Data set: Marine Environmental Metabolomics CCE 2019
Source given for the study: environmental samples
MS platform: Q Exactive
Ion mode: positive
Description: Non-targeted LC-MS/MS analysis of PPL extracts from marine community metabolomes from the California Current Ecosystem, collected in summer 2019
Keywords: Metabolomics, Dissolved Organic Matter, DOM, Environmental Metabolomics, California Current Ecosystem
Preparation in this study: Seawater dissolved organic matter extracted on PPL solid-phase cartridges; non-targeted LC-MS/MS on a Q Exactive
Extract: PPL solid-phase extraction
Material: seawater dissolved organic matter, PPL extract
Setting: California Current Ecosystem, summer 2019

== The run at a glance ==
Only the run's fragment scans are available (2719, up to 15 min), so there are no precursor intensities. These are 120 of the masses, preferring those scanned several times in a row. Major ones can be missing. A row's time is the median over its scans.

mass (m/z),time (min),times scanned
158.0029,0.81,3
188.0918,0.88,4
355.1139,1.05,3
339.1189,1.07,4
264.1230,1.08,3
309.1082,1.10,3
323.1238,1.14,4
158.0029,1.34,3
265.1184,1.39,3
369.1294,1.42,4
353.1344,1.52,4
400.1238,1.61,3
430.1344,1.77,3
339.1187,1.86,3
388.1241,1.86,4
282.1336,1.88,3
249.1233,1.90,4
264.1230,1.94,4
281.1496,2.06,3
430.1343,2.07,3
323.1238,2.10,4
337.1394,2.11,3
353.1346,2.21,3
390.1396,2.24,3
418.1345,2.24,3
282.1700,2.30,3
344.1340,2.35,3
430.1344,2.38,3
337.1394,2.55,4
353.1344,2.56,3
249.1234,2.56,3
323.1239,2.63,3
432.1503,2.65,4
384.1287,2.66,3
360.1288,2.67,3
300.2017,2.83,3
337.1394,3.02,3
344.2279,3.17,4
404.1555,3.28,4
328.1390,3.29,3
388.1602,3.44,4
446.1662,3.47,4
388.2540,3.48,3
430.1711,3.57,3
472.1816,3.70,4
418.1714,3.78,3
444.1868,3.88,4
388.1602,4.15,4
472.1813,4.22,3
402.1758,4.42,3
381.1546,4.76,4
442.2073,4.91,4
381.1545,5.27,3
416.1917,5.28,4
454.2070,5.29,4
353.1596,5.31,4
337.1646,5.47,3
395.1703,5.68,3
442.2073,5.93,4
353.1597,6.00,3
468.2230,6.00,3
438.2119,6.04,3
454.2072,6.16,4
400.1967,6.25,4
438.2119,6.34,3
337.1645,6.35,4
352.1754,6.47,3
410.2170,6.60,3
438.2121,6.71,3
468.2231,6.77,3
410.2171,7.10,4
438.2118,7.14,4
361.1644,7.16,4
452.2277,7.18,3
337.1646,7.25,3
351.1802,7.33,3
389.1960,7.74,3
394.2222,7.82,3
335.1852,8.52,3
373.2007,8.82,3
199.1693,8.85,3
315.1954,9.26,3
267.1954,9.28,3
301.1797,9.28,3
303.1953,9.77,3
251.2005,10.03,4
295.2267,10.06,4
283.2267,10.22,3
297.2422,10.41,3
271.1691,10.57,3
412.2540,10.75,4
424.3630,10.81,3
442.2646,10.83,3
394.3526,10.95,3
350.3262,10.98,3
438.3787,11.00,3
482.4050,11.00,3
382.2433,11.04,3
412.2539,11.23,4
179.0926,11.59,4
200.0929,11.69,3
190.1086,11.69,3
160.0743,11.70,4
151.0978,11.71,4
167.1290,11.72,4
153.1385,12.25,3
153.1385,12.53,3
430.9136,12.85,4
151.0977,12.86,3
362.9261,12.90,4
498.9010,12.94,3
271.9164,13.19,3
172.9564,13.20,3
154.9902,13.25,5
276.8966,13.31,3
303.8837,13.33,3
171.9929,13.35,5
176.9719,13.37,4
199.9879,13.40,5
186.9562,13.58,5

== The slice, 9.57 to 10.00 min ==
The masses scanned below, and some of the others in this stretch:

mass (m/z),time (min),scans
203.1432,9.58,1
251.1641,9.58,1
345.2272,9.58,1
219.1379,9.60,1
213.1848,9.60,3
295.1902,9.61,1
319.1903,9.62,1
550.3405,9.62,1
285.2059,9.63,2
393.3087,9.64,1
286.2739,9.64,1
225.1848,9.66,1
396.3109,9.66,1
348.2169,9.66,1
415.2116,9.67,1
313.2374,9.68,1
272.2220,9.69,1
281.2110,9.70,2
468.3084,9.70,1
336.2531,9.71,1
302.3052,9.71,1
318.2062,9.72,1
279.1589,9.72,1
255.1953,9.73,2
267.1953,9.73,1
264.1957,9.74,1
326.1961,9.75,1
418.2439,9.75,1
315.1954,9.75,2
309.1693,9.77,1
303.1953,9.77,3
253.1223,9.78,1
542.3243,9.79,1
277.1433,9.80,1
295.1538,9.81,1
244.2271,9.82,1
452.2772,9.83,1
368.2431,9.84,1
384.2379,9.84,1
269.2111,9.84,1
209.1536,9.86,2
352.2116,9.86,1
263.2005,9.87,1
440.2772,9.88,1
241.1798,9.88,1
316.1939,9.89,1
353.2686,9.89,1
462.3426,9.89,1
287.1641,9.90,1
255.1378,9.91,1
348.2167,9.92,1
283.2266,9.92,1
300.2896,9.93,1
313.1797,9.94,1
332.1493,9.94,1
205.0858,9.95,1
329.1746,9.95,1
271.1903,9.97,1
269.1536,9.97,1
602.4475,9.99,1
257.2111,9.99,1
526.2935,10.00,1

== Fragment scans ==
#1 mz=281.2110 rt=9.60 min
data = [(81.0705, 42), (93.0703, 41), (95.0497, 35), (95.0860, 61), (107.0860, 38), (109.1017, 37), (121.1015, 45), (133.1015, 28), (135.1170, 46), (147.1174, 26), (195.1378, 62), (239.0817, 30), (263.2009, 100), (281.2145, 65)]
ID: Neutral losses: H2O to 263.2009. Small ions: 135.1170 C10H15+, 121.1015 C9H13+, 95.0860 C7H11+, 93.0703 C7H9+, 81.0705 C6H9+.

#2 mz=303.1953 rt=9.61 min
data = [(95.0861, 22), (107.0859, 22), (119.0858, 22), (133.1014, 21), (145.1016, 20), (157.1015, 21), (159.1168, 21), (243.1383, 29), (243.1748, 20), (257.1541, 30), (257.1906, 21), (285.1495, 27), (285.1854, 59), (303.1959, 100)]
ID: Ion formula C19H27O3+; adduct and structure open.

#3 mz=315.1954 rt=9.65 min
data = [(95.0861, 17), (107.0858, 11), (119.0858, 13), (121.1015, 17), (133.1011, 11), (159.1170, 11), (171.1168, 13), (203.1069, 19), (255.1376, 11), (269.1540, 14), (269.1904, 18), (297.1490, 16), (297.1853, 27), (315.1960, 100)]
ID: Level 3: related to the [M+H-2H2O]+ ion of 7-hydroxy-10-(hydroxymethyl)-4,8,11,15-tetramethylbicyclo[11.2.0]pentadeca-4,8,14-trien-6-one, CC1=CC(=O)C(O)C(C)=CC(CO)C(C)CC2C=C(C)C2CC1, with +O2 (+31.9898 Da). That gives C20H27O3+. The formula is firmer than the structure.

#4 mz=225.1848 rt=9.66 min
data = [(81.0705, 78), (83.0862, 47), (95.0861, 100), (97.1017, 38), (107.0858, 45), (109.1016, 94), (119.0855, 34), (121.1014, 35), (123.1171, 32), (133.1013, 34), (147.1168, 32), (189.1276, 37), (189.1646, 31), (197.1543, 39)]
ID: Assigned ions: 109.1016 C8H13+, 95.0861 C7H11+, 83.0862 C6H11+, 81.0705 C6H9+. Ion formula C14H25O2+; adduct and structure open.

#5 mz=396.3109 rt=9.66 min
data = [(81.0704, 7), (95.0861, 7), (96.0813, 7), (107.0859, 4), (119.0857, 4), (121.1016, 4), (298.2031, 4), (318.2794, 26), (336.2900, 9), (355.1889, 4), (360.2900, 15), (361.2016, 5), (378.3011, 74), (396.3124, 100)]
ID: Ion formula C23H42NO4+; adduct and structure open.

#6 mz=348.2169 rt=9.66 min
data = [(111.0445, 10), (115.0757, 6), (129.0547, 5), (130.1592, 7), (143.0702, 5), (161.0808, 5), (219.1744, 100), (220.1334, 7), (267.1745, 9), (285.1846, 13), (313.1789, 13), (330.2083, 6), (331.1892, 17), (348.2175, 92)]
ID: Fragments: 267.1745 C19H23O+, 219.1744 C15H23O+, 130.1592 C8H20N+, 111.0445 C6H7O2+. Ion formula C20H30NO4+; adduct and structure open.

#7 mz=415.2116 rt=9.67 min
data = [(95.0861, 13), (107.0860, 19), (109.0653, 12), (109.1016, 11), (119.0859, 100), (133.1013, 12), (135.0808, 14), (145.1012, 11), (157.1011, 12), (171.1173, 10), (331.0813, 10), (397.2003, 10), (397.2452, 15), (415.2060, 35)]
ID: Fragments: 135.0808 C9H11O+, 119.0859 C9H11+, 107.0860 C8H11+, 95.0861 C7H11+. Ion formula C24H31O6+; adduct and structure open.

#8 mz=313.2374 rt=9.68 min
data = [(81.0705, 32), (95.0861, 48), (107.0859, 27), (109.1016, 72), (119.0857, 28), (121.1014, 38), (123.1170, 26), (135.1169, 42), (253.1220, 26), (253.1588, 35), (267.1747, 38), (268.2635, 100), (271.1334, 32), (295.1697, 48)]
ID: Ion C18H33O4+, likely [M+H]+ of C18H32O4; structure open.

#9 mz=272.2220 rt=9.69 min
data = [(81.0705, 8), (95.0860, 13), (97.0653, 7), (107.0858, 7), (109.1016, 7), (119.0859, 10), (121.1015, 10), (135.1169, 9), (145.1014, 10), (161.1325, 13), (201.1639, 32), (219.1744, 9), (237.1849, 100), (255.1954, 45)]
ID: Assigned ions: 255.1954 C15H27O3+, 237.1849 C15H25O2+, 201.1639 C15H21+, 161.1325 C12H17+, 119.0859 C9H11+, 95.0860 C7H11+. Ion C15H30NO3+, likely [M+NH4]+ of C15H26O3; structure open.

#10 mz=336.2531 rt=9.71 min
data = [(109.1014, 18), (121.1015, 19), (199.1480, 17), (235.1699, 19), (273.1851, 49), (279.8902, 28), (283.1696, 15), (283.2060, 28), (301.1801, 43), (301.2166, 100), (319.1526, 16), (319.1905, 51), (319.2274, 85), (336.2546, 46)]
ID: Ion C20H34NO3+, likely [M+NH4]+ of C20H30O3; structure open.

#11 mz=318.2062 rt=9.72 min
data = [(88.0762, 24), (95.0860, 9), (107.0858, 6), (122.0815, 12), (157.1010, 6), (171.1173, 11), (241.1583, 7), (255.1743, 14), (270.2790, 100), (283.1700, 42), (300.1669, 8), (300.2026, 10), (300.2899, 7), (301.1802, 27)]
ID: Neutral losses: NH3 to 301.1802, H2O + NH3 to 283.1700. Ion formula C19H28NO3+; adduct and structure open.

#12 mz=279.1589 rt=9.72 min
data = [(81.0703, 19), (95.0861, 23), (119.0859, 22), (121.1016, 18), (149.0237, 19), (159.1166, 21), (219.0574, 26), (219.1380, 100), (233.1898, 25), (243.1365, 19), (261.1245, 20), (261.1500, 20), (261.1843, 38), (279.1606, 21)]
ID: Neutral losses: H2O to 261.1500, C2H4O2 to 219.1380. Ion C16H23O4+, likely [M+H]+ of C16H22O4; structure open.

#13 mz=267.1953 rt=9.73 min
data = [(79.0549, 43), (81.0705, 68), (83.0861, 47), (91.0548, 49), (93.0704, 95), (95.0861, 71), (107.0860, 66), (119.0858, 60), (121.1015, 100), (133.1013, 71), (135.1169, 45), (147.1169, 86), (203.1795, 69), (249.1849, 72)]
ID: Ion formula C16H27O3+; adduct and structure open.

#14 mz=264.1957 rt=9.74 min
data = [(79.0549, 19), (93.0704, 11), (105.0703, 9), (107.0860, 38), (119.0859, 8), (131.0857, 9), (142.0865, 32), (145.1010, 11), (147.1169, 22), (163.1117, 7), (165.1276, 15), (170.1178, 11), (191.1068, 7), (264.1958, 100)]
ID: Assigned product ions: 147.1169 C11H15+, 142.0865 C7H12NO2+, 107.0860 C8H11+, 79.0549 C6H7+. Ion formula C16H26NO2+; adduct and structure open.

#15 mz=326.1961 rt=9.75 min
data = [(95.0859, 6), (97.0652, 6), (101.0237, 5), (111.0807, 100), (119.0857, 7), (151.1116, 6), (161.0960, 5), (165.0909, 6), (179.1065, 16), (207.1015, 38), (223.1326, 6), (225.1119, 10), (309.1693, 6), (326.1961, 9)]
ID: Ion C17H28NO5+, likely [M+NH4]+ of C17H24O5; structure open.

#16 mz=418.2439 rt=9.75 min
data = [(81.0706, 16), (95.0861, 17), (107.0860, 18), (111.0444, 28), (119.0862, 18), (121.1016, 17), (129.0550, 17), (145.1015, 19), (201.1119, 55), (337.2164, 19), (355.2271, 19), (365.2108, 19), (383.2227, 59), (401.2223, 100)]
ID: Assigned ions: 129.0550 C6H9O3+, 121.1016 C9H13+, 119.0862 C9H11+, 111.0444 C6H7O2+, 107.0860 C8H11+, 95.0861 C7H11+. Ion formula C20H36NO8+; adduct and structure open.

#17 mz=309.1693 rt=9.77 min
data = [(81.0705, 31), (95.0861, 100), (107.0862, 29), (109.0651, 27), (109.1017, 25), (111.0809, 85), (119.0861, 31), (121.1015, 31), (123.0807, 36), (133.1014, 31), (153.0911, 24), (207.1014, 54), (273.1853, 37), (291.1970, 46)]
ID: Comes out with scan 15, and the two masses fit one molecule, C17H24O5, as [M+NH4]+ there and [M+H]+ here. That would make the ion C17H25O5+.

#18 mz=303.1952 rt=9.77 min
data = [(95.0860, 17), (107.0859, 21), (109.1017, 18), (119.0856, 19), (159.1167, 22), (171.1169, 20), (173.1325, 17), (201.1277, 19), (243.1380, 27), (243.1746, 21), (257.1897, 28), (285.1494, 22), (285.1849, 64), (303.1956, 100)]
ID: Neutral losses: H2O to 285.1849, CH2O2 to 257.1897, C2H4O2 to 243.1746. Ion formula C19H27O3+; adduct and structure open.

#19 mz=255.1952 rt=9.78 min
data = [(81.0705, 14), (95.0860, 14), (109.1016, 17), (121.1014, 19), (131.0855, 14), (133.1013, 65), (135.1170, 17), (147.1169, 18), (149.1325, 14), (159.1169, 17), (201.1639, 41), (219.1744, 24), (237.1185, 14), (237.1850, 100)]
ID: Comes out with scan 9, and the two masses fit one molecule, C15H26O3, as [M+NH4]+ there and [M+H]+ here. So this ion is probably C15H27O3+.

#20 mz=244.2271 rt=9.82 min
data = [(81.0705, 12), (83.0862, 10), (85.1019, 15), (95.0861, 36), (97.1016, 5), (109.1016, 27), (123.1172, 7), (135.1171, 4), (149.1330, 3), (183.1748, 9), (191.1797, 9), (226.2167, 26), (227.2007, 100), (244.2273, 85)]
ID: Neutral losses: NH3 to 227.2007, H2O to 226.2167. Assigned ions: 227.2007 C14H27O2+, 95.0861 C7H11+. Tentatively N-lauroylethanolamine, CCCCCCCCCCCC(=O)NCCO or a related isomer (C14H29NO2, [M+H]+). Likely class: Organonitrogen compounds.

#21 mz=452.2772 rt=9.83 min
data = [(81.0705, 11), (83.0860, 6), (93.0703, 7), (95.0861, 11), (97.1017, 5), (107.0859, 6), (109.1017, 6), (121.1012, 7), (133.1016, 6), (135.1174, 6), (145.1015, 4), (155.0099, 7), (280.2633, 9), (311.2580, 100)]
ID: Level 3: LPE 16:1 | C21H42NO7P | [M+H]+.

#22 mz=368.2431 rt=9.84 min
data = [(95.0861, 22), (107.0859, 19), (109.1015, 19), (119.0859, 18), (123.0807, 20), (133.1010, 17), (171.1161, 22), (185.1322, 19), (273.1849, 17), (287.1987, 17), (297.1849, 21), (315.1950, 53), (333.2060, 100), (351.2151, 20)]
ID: Ion formula C20H34NO5+; adduct and structure open. Possibly formed in the source.

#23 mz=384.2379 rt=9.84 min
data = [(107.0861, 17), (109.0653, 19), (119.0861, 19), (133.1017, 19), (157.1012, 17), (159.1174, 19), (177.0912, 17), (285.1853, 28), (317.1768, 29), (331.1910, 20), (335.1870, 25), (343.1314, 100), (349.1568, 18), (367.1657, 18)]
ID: Ion C20H34NO6+, likely [M+NH4]+ of C20H30O6; structure open.

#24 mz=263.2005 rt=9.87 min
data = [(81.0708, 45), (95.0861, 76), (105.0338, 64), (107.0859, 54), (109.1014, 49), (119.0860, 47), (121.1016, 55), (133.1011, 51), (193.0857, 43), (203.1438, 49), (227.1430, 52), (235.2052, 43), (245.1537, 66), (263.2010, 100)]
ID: Assigned product ions: 203.1438 C14H19O+, 121.1016 C9H13+, 109.1014 C8H13+, 107.0859 C8H11+, 105.0338 C7H5O+, 95.0861 C7H11+. Ion formula C17H27O2+; adduct and structure open.

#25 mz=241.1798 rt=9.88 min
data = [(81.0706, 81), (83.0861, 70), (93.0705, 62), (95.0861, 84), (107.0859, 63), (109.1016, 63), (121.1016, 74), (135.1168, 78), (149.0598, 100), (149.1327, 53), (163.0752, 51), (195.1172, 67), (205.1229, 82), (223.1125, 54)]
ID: Ion formula C14H25O3+; adduct and structure open.

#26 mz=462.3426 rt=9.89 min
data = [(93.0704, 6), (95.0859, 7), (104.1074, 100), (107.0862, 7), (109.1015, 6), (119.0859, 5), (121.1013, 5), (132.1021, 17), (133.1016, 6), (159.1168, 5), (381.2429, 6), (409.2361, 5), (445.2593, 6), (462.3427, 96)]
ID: Tentatively LDGCC 14:0, CCCCCCCCCCCCCC(=O)OCC(O)COC(OCC[N+](C)(C)C)C(=O)[O-] or a related isomer (C24H47NO7, [M+H]+).
Candidates for C24H47NO7 [M+H]+, with the chance of each: LDGCC 14:0, CCCCCCCCCCCCCC(=O)OCC(O)COC(OCC[N+](C)(C)C)C(=O)[O-] (0.43); not listed (0.57)

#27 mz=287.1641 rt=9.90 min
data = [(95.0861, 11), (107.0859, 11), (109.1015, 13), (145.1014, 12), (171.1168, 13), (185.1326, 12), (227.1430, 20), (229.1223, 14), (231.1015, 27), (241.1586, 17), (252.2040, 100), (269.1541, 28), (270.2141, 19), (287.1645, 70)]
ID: Neutral losses: H2O to 269.1541, CH2O2 to 241.1586, C4H8 to 231.1015, C2H4O2 to 227.1430. Ion formula C18H23O3+; adduct and structure open.

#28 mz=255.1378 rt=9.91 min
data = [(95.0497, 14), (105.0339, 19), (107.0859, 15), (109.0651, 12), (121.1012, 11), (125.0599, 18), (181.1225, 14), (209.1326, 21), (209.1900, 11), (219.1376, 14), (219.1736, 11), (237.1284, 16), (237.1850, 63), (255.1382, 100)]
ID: Neutral losses: H2O to 237.1284, CH2O2 to 209.1326. Fragment formulas: 209.1326 C16H17+, 125.0599 C7H9O2+, 105.0339 C7H5O+. Ion formula C17H19O2+; adduct and structure open.

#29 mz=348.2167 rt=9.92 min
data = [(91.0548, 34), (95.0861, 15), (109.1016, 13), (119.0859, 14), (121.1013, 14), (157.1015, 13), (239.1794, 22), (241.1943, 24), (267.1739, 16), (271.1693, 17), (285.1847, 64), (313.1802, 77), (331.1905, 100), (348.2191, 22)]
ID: Neutral losses: NH3 to 331.1905, H2O + NH3 to 313.1802. Fragments: 313.1802 C20H25O3+, 239.1794 C18H23+, 91.0548 C7H7+. Ion C20H30NO4+, likely [M+NH4]+ of C20H26O4; structure open.

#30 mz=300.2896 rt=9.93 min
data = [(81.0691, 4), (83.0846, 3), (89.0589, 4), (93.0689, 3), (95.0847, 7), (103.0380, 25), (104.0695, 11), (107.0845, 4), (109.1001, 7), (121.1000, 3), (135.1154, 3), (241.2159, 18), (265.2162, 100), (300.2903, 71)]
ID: Neutral losses: C3H9N to 241.2159. Ion formula C18H38NO2+; adduct and structure open. Much of the strong signal is not assigned to this ion.

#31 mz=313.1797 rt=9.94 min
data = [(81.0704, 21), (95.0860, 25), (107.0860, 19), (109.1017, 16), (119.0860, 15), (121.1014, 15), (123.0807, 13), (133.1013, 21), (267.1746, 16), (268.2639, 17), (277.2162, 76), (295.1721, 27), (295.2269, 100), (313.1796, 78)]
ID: Appears at about the same time as scan 29, and the two masses fit one molecule, C20H26O4, as [M+NH4]+ there and [M+H-H2O]+ here. The ion is then C20H25O3+.

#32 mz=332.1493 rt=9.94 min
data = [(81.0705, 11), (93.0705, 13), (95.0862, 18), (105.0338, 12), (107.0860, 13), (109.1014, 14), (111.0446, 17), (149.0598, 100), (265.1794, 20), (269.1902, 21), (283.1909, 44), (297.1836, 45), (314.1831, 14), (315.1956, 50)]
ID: Fragment formulas: 149.0598 C9H9O2+, 111.0446 C6H7O2+, 109.1014 C8H13+, 95.0862 C7H11+. Best ion formula, uncertain: C18H22NO5+.

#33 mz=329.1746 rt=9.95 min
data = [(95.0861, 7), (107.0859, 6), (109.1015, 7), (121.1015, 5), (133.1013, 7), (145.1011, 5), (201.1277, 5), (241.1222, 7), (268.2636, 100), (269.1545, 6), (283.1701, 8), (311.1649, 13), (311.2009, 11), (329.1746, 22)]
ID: Neutral losses: H2O to 311.1649. Ion formula C20H25O4+; adduct and structure open. Much of the strong signal is not assigned to this ion.

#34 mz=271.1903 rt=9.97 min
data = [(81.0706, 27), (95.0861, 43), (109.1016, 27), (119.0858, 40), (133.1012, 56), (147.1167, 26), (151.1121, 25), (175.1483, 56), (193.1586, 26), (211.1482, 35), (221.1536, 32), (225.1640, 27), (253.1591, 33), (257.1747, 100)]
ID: Fragment formulas: 221.1536 C14H21O2+, 175.1483 C13H19+, 119.0858 C9H11+, 109.1016 C8H13+, 95.0861 C7H11+, 81.0706 C6H9+. Ion C15H27O4+, likely [M+H]+ of C15H26O4; structure open.

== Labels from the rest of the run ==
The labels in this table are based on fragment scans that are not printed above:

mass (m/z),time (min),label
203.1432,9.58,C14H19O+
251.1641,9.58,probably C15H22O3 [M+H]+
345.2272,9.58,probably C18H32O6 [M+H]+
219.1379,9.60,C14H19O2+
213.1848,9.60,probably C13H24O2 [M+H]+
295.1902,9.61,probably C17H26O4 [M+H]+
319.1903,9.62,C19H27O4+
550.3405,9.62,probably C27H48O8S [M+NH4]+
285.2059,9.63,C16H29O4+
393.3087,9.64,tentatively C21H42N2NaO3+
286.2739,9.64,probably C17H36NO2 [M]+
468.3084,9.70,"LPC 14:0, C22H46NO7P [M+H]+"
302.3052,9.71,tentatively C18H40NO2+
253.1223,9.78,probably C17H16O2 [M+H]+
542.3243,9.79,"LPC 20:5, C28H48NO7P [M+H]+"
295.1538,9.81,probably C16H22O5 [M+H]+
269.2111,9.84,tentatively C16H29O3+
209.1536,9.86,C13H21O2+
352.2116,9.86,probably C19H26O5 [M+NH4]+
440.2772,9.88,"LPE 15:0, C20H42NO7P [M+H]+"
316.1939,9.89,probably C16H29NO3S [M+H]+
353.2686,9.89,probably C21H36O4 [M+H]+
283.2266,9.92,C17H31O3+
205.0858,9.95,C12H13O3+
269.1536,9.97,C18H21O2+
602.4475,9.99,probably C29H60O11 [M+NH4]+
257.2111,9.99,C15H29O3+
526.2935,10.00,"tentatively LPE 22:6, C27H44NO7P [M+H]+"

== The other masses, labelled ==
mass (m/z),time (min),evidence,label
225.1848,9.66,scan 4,C14H25O2+
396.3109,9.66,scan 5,C23H42NO4+
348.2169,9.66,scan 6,C20H30NO4+
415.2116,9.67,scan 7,C24H31O6+
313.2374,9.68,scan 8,probably C18H32O4 [M+H]+
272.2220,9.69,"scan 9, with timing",probably [M+NH4]+ of the molecule that gives 255.1953 (C15H26O3)
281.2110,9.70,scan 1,unknown
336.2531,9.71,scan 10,probably C20H30O3 [M+NH4]+
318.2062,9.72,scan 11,C19H28NO3+
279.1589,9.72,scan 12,probably C16H22O4 [M+H]+
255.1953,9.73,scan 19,probably C15H26O3 [M+H]+
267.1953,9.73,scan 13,C16H27O3+
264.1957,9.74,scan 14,C16H26NO2+
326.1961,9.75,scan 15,probably C17H24O5 [M+NH4]+
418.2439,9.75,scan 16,C20H36NO8+
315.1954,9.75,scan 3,C20H27O3+
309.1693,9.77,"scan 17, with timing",probably [M+H]+ of the molecule that gives 326.1961 (C17H24O5)
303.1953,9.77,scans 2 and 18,C19H27O3+
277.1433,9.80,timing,probably [M+H-H2O]+ of the molecule that gives 295.1538 (C16H22O5)
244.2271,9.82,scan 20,"tentatively N-lauroylethanolamine or an isomer, C14H29NO2 [M+H]+"
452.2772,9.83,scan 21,"LPE 16:1, C21H42NO7P [M+H]+"
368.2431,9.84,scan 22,C20H34NO5+
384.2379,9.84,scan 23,probably C20H30O6 [M+NH4]+
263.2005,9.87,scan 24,C17H27O2+
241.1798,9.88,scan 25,C14H25O3+
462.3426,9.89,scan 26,"tentatively LDGCC 14:0 or an isomer, C24H47NO7 [M+H]+"
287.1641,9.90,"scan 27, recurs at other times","C18H23O3+ (perhaps background, or a peak's tail)"
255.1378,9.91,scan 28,C17H19O2+
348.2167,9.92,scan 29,probably C20H26O4 [M+NH4]+
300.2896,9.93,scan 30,probably C18H38NO2+ (the spectrum may be mixed)
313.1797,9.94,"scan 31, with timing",probably [M+H-H2O]+ of the molecule that gives 348.2167 (C20H26O4)
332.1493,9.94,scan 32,tentatively C18H22NO5+
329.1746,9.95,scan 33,probably C20H25O4+ (the spectrum may be mixed)
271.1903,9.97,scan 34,probably C15H26O4 [M+H]+

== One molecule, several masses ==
- At 9.73 min, 2 masses probably come from one molecule, C15H26O3: 255.1953 [M+H]+ and 272.2220 [M+NH4]+.
- At 9.75 min, 2 masses probably come from one molecule, C17H24O5: 326.1961 [M+NH4]+ and 309.1693 [M+H]+.
- At 9.81 min, 2 masses probably come from one molecule, C16H22O5: 295.1538 [M+H]+ and 277.1433 [M+H-H2O]+.
- At 9.92 min, 2 masses probably come from one molecule, C20H26O4: 348.2167 [M+NH4]+ and 313.1797 [M+H-H2O]+.